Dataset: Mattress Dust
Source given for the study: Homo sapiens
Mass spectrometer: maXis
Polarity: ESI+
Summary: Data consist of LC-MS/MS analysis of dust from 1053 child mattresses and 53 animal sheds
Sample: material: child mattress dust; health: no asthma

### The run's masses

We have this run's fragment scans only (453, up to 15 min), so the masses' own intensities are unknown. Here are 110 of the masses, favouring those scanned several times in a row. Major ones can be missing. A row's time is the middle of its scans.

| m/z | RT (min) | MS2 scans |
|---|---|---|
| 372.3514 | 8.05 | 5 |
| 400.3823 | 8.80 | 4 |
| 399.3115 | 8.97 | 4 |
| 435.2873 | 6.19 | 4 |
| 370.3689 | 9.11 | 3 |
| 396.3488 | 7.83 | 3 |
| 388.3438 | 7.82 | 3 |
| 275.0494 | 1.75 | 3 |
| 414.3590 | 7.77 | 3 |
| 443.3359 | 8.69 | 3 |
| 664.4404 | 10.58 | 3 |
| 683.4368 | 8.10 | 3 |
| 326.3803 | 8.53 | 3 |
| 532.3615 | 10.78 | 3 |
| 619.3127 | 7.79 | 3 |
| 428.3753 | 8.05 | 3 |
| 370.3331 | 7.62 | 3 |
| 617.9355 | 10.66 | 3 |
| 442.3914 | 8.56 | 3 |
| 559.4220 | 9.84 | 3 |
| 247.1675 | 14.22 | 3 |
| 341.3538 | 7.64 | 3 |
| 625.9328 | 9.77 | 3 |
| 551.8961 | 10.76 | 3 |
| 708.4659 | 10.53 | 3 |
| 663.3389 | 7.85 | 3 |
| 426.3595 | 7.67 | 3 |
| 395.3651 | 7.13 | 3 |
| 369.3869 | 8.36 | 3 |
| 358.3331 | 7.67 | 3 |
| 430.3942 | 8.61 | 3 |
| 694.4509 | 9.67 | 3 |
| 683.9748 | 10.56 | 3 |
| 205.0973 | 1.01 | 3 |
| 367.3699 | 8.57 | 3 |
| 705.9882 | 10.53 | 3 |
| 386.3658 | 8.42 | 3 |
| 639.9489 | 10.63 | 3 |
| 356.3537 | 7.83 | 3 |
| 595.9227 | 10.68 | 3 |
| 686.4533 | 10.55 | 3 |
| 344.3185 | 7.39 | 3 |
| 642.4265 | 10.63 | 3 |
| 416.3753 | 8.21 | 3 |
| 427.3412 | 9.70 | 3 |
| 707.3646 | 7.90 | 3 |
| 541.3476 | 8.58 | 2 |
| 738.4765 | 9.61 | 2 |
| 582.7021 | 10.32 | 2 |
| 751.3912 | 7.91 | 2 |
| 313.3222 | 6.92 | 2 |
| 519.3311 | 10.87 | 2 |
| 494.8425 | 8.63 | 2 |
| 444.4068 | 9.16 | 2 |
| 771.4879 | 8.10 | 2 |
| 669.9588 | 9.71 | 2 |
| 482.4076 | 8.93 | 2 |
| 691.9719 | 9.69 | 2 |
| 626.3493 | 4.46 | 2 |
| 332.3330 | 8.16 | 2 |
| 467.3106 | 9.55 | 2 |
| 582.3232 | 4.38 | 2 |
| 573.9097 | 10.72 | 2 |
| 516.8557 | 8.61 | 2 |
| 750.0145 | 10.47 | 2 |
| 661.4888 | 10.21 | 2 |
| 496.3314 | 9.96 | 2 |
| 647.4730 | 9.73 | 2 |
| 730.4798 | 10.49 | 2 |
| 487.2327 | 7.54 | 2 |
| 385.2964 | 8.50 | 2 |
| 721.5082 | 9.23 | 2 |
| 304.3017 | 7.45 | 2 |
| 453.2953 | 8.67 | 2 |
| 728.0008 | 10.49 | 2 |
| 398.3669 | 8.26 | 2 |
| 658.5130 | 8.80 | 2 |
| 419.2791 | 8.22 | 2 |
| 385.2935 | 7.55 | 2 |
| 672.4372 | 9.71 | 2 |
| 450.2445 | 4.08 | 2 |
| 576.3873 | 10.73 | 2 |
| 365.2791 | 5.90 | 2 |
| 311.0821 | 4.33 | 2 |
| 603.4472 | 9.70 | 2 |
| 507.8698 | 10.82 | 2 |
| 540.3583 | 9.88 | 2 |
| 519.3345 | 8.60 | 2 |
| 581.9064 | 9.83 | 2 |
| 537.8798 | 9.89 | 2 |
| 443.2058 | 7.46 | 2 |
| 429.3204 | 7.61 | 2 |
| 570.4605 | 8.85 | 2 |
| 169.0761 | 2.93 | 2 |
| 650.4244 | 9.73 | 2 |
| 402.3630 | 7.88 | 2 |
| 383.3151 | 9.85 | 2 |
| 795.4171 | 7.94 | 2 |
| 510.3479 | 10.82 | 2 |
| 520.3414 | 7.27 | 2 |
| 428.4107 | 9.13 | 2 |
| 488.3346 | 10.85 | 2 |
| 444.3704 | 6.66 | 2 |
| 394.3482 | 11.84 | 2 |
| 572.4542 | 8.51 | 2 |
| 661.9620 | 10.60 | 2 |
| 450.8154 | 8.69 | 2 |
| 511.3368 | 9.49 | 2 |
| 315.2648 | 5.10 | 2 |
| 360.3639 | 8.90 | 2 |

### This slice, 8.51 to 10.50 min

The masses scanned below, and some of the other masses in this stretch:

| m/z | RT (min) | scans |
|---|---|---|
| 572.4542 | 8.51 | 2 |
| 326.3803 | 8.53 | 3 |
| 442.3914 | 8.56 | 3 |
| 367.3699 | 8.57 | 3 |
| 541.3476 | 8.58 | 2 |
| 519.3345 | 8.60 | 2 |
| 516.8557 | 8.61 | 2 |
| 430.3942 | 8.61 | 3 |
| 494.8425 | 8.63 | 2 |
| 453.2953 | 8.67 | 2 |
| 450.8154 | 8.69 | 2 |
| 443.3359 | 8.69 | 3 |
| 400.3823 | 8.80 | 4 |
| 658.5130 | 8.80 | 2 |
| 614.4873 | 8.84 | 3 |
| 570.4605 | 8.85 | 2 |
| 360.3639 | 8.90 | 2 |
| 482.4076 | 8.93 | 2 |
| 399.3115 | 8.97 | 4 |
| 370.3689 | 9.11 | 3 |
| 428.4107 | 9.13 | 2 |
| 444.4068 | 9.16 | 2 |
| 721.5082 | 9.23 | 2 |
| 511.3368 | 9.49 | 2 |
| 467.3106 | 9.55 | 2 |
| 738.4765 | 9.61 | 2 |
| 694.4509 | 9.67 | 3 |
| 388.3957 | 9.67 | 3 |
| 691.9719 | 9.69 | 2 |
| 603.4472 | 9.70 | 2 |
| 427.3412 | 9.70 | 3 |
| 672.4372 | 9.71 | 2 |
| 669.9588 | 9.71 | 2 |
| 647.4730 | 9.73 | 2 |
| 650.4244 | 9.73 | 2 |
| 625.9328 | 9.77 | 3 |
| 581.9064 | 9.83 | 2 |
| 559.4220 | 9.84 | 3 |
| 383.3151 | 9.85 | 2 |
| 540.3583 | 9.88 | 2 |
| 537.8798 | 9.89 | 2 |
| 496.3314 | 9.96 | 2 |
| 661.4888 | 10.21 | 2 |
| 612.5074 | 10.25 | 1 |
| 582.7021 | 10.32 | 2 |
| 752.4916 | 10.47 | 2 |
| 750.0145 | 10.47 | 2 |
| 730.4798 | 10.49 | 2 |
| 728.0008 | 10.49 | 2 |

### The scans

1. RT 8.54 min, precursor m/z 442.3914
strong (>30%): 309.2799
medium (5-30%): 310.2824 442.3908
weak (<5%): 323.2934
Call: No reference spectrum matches. Formula candidates: C26H52NO4+, score 0.26.

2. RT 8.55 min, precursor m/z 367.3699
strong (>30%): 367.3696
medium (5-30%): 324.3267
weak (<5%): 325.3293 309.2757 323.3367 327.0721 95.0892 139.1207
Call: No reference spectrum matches. Formula candidates: C23H47N2O+, score 0.11.

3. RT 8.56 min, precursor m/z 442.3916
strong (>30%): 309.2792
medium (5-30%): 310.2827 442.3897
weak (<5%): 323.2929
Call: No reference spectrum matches. Formula candidates: C26H52NO4+, score 0.59.

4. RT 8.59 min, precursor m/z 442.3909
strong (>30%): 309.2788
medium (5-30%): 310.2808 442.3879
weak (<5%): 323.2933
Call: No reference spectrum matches. Formula candidates: C26H52NO4+, score 0.12.

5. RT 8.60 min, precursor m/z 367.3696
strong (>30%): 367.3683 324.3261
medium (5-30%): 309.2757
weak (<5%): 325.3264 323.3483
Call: Best ion formula, uncertain: C23H47N2O+. This ion alone may not settle the call.
Fragment ions: 324.3261 C21H42NO+ | 367.3683 precursor

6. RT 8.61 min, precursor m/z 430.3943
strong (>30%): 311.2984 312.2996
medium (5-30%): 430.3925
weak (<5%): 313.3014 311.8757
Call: Best ion formula, uncertain: C25H52NO4+. A better scan would help confirm this. Much of the strong signal is not assigned to this ion.

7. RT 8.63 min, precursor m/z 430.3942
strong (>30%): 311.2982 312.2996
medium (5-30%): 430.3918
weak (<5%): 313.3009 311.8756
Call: The ion is C25H52NO4+. Much of the strong signal is not assigned to this ion.

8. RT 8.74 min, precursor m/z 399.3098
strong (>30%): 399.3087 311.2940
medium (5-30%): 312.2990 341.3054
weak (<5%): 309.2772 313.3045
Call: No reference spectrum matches. Formula candidates: C23H43O5+, score 0.66. The first would be C23H42O5 as [M+H]+. Under C23H43O5+: fragment formulas: 341.3054 C21H41O3+, 311.2940 C20H39O2+, 309.2772 C20H37O2+.

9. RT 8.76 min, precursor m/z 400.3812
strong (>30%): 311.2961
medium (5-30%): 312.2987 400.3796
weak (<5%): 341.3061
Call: Tentatively 2-hydroxyethyl-dimethyl-(2-octadecanoyloxyethyl)azanium, CCCCCCCCCCCCCCCCCC(=O)OCC[N+](C)(C)CCO or a related isomer (C24H50NO3, [M]+).
Fragment ions: 311.2961 C20H39O2+ | 400.3796 precursor

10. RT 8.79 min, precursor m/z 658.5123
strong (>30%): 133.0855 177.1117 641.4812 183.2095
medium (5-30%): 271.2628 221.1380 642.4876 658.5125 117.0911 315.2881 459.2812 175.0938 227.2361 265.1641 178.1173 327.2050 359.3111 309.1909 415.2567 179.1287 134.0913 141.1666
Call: Tentatively C13-Alcohol-10-ethoxylate, CCCCCCCCCCCCCOCCOCCOCCOCCOCCOCCOCCOCCOCCOCCO or a related isomer (C33H68O11, [M+NH4]+). Likely class: Organooxygen compounds.
Fragment ions: 117.0911 C6H13O2+ | 133.0855 C6H13O3+ | 179.1287 C8H19O4+ | 183.2095 C13H27+ | 221.1380 C10H21O5+ | 227.2361 C15H31O+ | 265.1641 C12H25O6+ | 271.2628 C17H35O2+ | 309.1909 C14H29O7+ | 315.2881 C19H39O3+ | 359.3111 C21H43O4+ | 415.2567 C18H39O10+ | 459.2812 C20H43O11+ | 641.4812 C33H69O11+ | 658.5125 precursor
Possible structures for C33H68O11 [M+NH4]+ (probability): C13-Alcohol-10-ethoxylate, CCCCCCCCCCCCCOCCOCCOCCOCCOCCOCCOCCOCCOCCOCCO, p=0.40 | CC(C)CCCCCCCCCCOCCOCCOCCOCCOCCOCCOCCOCCOCCOCCO, p=0.07 | something else, p=0.53

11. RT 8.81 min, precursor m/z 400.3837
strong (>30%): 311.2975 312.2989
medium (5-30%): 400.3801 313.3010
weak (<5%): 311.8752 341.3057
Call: Tentatively 2-hydroxyethyl-dimethyl-(2-octadecanoyloxyethyl)azanium, CCCCCCCCCCCCCCCCCC(=O)OCC[N+](C)(C)CCO or a related isomer (C24H50NO3, [M]+).
Fragment ions: 311.2975 C20H39O2+ | 400.3801 precursor

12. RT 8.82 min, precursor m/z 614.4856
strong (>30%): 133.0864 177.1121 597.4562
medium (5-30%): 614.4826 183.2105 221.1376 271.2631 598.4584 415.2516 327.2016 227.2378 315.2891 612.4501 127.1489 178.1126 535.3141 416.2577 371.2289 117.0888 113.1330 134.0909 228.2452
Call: Tentatively CCCCCCCCCCCCCOCCOCCOCCOCCOCCOCCOCCOCCOCCO or a related isomer (C31H64O10, [M+NH4]+). Likely class: Organooxygen compounds.
Fragment ions: 113.1330 C8H17+ | 127.1489 C9H19+ | 133.0864 C6H13O3+ | 183.2105 C13H27+ | 221.1376 C10H21O5+ | 227.2378 C15H31O+ | 271.2631 C17H35O2+ | 315.2891 C19H39O3+ | 327.2016 C14H31O8+ | 371.2289 C16H35O9+ | 415.2516 C18H39O10+ | 597.4562 C31H65O10+ | 614.4826 precursor
Possible structures for C31H64O10 [M+NH4]+ (probability): CCCCCCCCCCCCCOCCOCCOCCOCCOCCOCCOCCOCCOCCO, p=0.37 | CC(C)CCCCCCCCCCOCCOCCOCCOCCOCCOCCOCCOCCOCCO, p=0.06 | CCCCCCCCCCC(C)COCCOCCOCCOCCOCCOCCOCCOCCOCCO, p=0.04 | something else, p=0.53

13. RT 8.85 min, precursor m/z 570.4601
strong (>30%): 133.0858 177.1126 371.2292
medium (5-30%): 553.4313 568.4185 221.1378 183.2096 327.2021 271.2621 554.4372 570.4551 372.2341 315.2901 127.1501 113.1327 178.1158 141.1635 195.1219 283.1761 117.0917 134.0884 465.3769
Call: Likely formula C29H60O9 ([M+NH4]+, ion C29H64NO9+). Likely class: Organooxygen compounds.
Fragment ions: 113.1327 C8H17+ | 117.0917 C6H13O2+ | 133.0858 C6H13O3+ | 141.1635 C10H21+ | 183.2096 C13H27+ | 195.1219 C8H19O5+ | 221.1378 C10H21O5+ | 271.2621 C17H35O2+ | 283.1761 C12H27O7+ | 327.2021 C14H31O8+ | 371.2292 C16H35O9+ | 465.3769 C25H53O7+ | 553.4313 C29H61O9+ | 570.4551 precursor
Possible structures for C29H60O9 [M+NH4]+ (probability): CCCCCCCCCCCCCOCCOCCOCCOCCOCCOCCOCCOCCO, p=0.28 | CC(C)CCCCCCCCCCOCCOCCOCCOCCOCCOCCOCCOCCO, p=0.10 | something else, p=0.62

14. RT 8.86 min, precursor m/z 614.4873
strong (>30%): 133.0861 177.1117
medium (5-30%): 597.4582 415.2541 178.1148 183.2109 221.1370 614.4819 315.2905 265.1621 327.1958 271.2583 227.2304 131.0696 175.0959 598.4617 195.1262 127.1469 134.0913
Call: Tentatively CCCCCCCCCCCCCOCCOCCOCCOCCOCCOCCOCCOCCOCCO or a related isomer (C31H64O10, [M+NH4]+). Likely class: Organooxygen compounds.
Fragment ions: 127.1469 C9H19+ | 131.0696 C6H11O3+ | 133.0861 C6H13O3+ | 175.0959 C8H15O4+ | 183.2109 C13H27+ | 221.1370 C10H21O5+ | 265.1621 C12H25O6+ | 315.2905 C19H39O3+ | 415.2541 C18H39O10+ | 597.4582 C31H65O10+ | 614.4819 precursor
Possible structures for C31H64O10 [M+NH4]+ (probability): CCCCCCCCCCCCCOCCOCCOCCOCCOCCOCCOCCOCCOCCO, p=0.37 | CC(C)CCCCCCCCCCOCCOCCOCCOCCOCCOCCOCCOCCOCCO, p=0.06 | CCCCCCCCCCC(C)COCCOCCOCCOCCOCCOCCOCCOCCOCCO, p=0.04 | something else, p=0.53

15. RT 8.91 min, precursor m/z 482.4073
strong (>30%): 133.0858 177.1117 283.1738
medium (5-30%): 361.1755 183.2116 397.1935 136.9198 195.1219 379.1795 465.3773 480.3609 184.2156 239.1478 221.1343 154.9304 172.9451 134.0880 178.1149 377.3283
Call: Likely formula C25H52O7 ([M+NH4]+, ion C25H56NO7+).
Fragment ions: 183.2116 C13H27+ | 195.1219 C8H19O5+ | 239.1478 C10H23O6+ | 283.1738 C12H27O7+ | 377.3283 C21H45O5+ | 465.3773 C25H53O7+
Possible structures for C25H52O7 [M+NH4]+ (probability): CCCCCCCCCCCCCOCCOCCOCCOCCOCCOCCO, p=0.24 | CCCCCCCCCCCC(C)OCCOCCOCCOCCOCCOCCO (in silico), p=0.08 | something else, p=0.68

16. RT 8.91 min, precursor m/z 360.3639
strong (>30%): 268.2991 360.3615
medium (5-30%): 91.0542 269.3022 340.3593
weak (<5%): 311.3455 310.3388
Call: [M]+ of C25H46N; probably Cetalkonium, CCCCCCCCCCCCCCCC[N+](C)(C)Cc1ccccc1 or a near isomer.
Fragment ions: 91.0542 C7H7+ | 268.2991 C18H38N+ | 360.3615 precursor

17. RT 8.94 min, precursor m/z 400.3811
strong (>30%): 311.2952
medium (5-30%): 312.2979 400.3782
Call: Tentatively 2-hydroxyethyl-dimethyl-(2-octadecanoyloxyethyl)azanium, CCCCCCCCCCCCCCCCCC(=O)OCC[N+](C)(C)CCO or a related isomer (C24H50NO3, [M]+).
Fragment ions: 311.2952 C20H39O2+ | 400.3782 precursor

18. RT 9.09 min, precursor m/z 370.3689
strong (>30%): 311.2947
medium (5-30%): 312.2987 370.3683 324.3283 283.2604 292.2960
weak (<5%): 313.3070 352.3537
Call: [M]+ of C23H48NO2; probably Choline stearate, CCCCCCCCCCCCCCCCCC(=O)OCC[N+](C)(C)C or a near isomer. Likely class: Organonitrogen compounds.
Fragment ions: 283.2604 C18H35O2+ | 311.2947 C20H39O2+ | 324.3283 C21H42NO+ | 370.3683 precursor

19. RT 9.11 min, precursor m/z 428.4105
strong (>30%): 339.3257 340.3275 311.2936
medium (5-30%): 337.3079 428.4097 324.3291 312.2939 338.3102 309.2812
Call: Likely formula C26H54NO3 ([M]+, ion C26H54NO3+).
Fragment ions: 311.2936 C20H39O2+ | 324.3291 C21H42NO+ | 339.3257 C22H43O2+ | 428.4097 precursor
Possible structures for C26H54NO3 [M]+ (probability): CCCCCCCCCCCCCCCCCCCC(=O)OCC[N+](C)(C)CCO (in silico), p=0.17 | something else, p=0.83

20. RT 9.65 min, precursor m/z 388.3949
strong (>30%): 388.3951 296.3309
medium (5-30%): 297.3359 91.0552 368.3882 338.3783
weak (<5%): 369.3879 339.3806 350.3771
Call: N-Benzyldimethylstearyl ammonium, CCCCCCCCCCCCCCCCCC[N+](C)(C)Cc1ccccc1 or a close isomer (C27H50N, [M]+). Likely class: Benzene and substituted derivatives.
Fragment ions: 91.0552 C7H7+ | 296.3309 C20H42N+ | 338.3783 C23H48N+ | 388.3951 precursor

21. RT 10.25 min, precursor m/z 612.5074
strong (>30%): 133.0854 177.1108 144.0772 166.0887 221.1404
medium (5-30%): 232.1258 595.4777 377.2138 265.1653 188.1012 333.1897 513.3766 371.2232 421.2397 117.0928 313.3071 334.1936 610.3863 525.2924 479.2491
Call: Best ion formula, uncertain: C32H70NO9+.
Fragment ions: 117.0928 C6H13O2+ | 265.1653 C12H25O6+ | 313.3071 C20H41O2+ | 333.1897 C16H29O7+ | 371.2232 C16H35O9+ | 595.4777 C32H67O9+

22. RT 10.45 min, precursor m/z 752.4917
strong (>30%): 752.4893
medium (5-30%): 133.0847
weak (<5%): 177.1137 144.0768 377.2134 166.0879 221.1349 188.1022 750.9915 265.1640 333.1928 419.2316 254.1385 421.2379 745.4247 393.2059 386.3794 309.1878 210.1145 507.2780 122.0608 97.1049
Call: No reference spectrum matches. Formula candidates: C41H70NO11+, score 0.16.

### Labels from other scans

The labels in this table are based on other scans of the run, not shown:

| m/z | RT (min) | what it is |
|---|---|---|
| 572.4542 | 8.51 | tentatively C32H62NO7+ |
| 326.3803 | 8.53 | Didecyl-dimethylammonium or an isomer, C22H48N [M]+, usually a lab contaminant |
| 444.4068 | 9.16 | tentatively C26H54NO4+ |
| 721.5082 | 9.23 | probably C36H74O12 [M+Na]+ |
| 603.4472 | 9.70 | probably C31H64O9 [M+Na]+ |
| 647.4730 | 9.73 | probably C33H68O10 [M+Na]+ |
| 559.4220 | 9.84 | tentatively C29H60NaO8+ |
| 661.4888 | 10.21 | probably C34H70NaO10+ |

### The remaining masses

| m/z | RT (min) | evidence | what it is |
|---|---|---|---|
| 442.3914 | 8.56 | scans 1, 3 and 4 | unlabelled |
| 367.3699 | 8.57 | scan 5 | tentatively C23H47N2O+ |
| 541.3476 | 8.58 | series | likely a PEG-type polymer or detergent, in a series with steps of C2H4O |
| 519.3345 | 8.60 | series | likely a PEG-type polymer or detergent, in a series with steps of C2H4O |
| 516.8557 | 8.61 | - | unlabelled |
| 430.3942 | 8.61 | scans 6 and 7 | tentatively C25H52NO4+ (the spectrum may be mixed) |
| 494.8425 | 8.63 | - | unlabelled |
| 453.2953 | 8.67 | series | likely a PEG-type polymer or detergent, in a series with steps of C2H4O |
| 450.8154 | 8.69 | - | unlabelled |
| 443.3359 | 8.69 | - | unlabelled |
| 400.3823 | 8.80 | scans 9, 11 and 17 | tentatively 2-hydroxyethyl-dimethyl-(2-octadecanoyloxyethyl)azanium or an isomer, C24H50NO3 [M]+, usually a lab contaminant |
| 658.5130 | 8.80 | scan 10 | tentatively C13-Alcohol-10-ethoxylate or an isomer, C33H68O11 [M+NH4]+, usually a lab contaminant |
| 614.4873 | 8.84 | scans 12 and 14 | tentatively CCCCCCCCCCCCCOCCOCCOCCOCCOCCOCCOCCOCCOCCO or an isomer, C31H64O10 [M+NH4]+, usually a lab contaminant |
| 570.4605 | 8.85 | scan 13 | probably C29H60O9 [M+NH4]+ |
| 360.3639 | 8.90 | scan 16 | likely Cetalkonium or an isomer, C25H46N [M]+, usually a lab contaminant |
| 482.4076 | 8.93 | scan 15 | probably C25H52O7 [M+NH4]+ |
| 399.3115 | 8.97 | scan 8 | unlabelled |
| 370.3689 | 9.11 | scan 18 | likely Choline stearate or an isomer, C23H48NO2 [M]+ |
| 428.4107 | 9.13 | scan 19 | probably C26H54NO3 [M]+ |
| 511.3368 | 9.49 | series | likely a PEG-type polymer or detergent, in a series with steps of C2H4O |
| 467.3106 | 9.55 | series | likely a PEG-type polymer or detergent, in a series with steps of C2H4O |
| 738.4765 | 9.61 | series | likely a PEG-type polymer or detergent, in a series with steps of C2H4O |
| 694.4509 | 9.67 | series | likely a PEG-type polymer or detergent, in a series with steps of C2H4O |
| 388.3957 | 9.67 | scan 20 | N-Benzyldimethylstearyl ammonium or an isomer, C27H50N [M]+, usually a lab contaminant |
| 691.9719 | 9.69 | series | likely a PEG-type polymer or detergent, in a series with steps of C2H4O |
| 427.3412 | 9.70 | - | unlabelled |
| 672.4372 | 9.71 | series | likely a PEG-type polymer or detergent, in a series with steps of C2H4O |
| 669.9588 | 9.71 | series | likely a PEG-type polymer or detergent, in a series with steps of C2H4O |
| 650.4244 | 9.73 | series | likely a PEG-type polymer or detergent, in a series with steps of C2H4O |
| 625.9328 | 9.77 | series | likely a PEG-type polymer or detergent, in a series with steps of C2H4O |
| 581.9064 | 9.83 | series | likely a PEG-type polymer or detergent, in a series with steps of C2H4O |
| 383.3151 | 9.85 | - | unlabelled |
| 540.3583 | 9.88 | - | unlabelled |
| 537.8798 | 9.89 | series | likely a PEG-type polymer or detergent, in a series with steps of C2H4O |
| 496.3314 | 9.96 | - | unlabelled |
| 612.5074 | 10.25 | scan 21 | tentatively C32H70NO9+ |
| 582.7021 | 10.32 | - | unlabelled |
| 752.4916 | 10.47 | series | likely a PEG-type polymer or detergent, in a series with steps of C2H4O |
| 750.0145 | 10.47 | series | likely a PEG-type polymer or detergent, in a series with steps of C2H4O |
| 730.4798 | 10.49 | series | likely a PEG-type polymer or detergent, in a series with steps of C2H4O |
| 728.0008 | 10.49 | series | likely a PEG-type polymer or detergent, in a series with steps of C2H4O |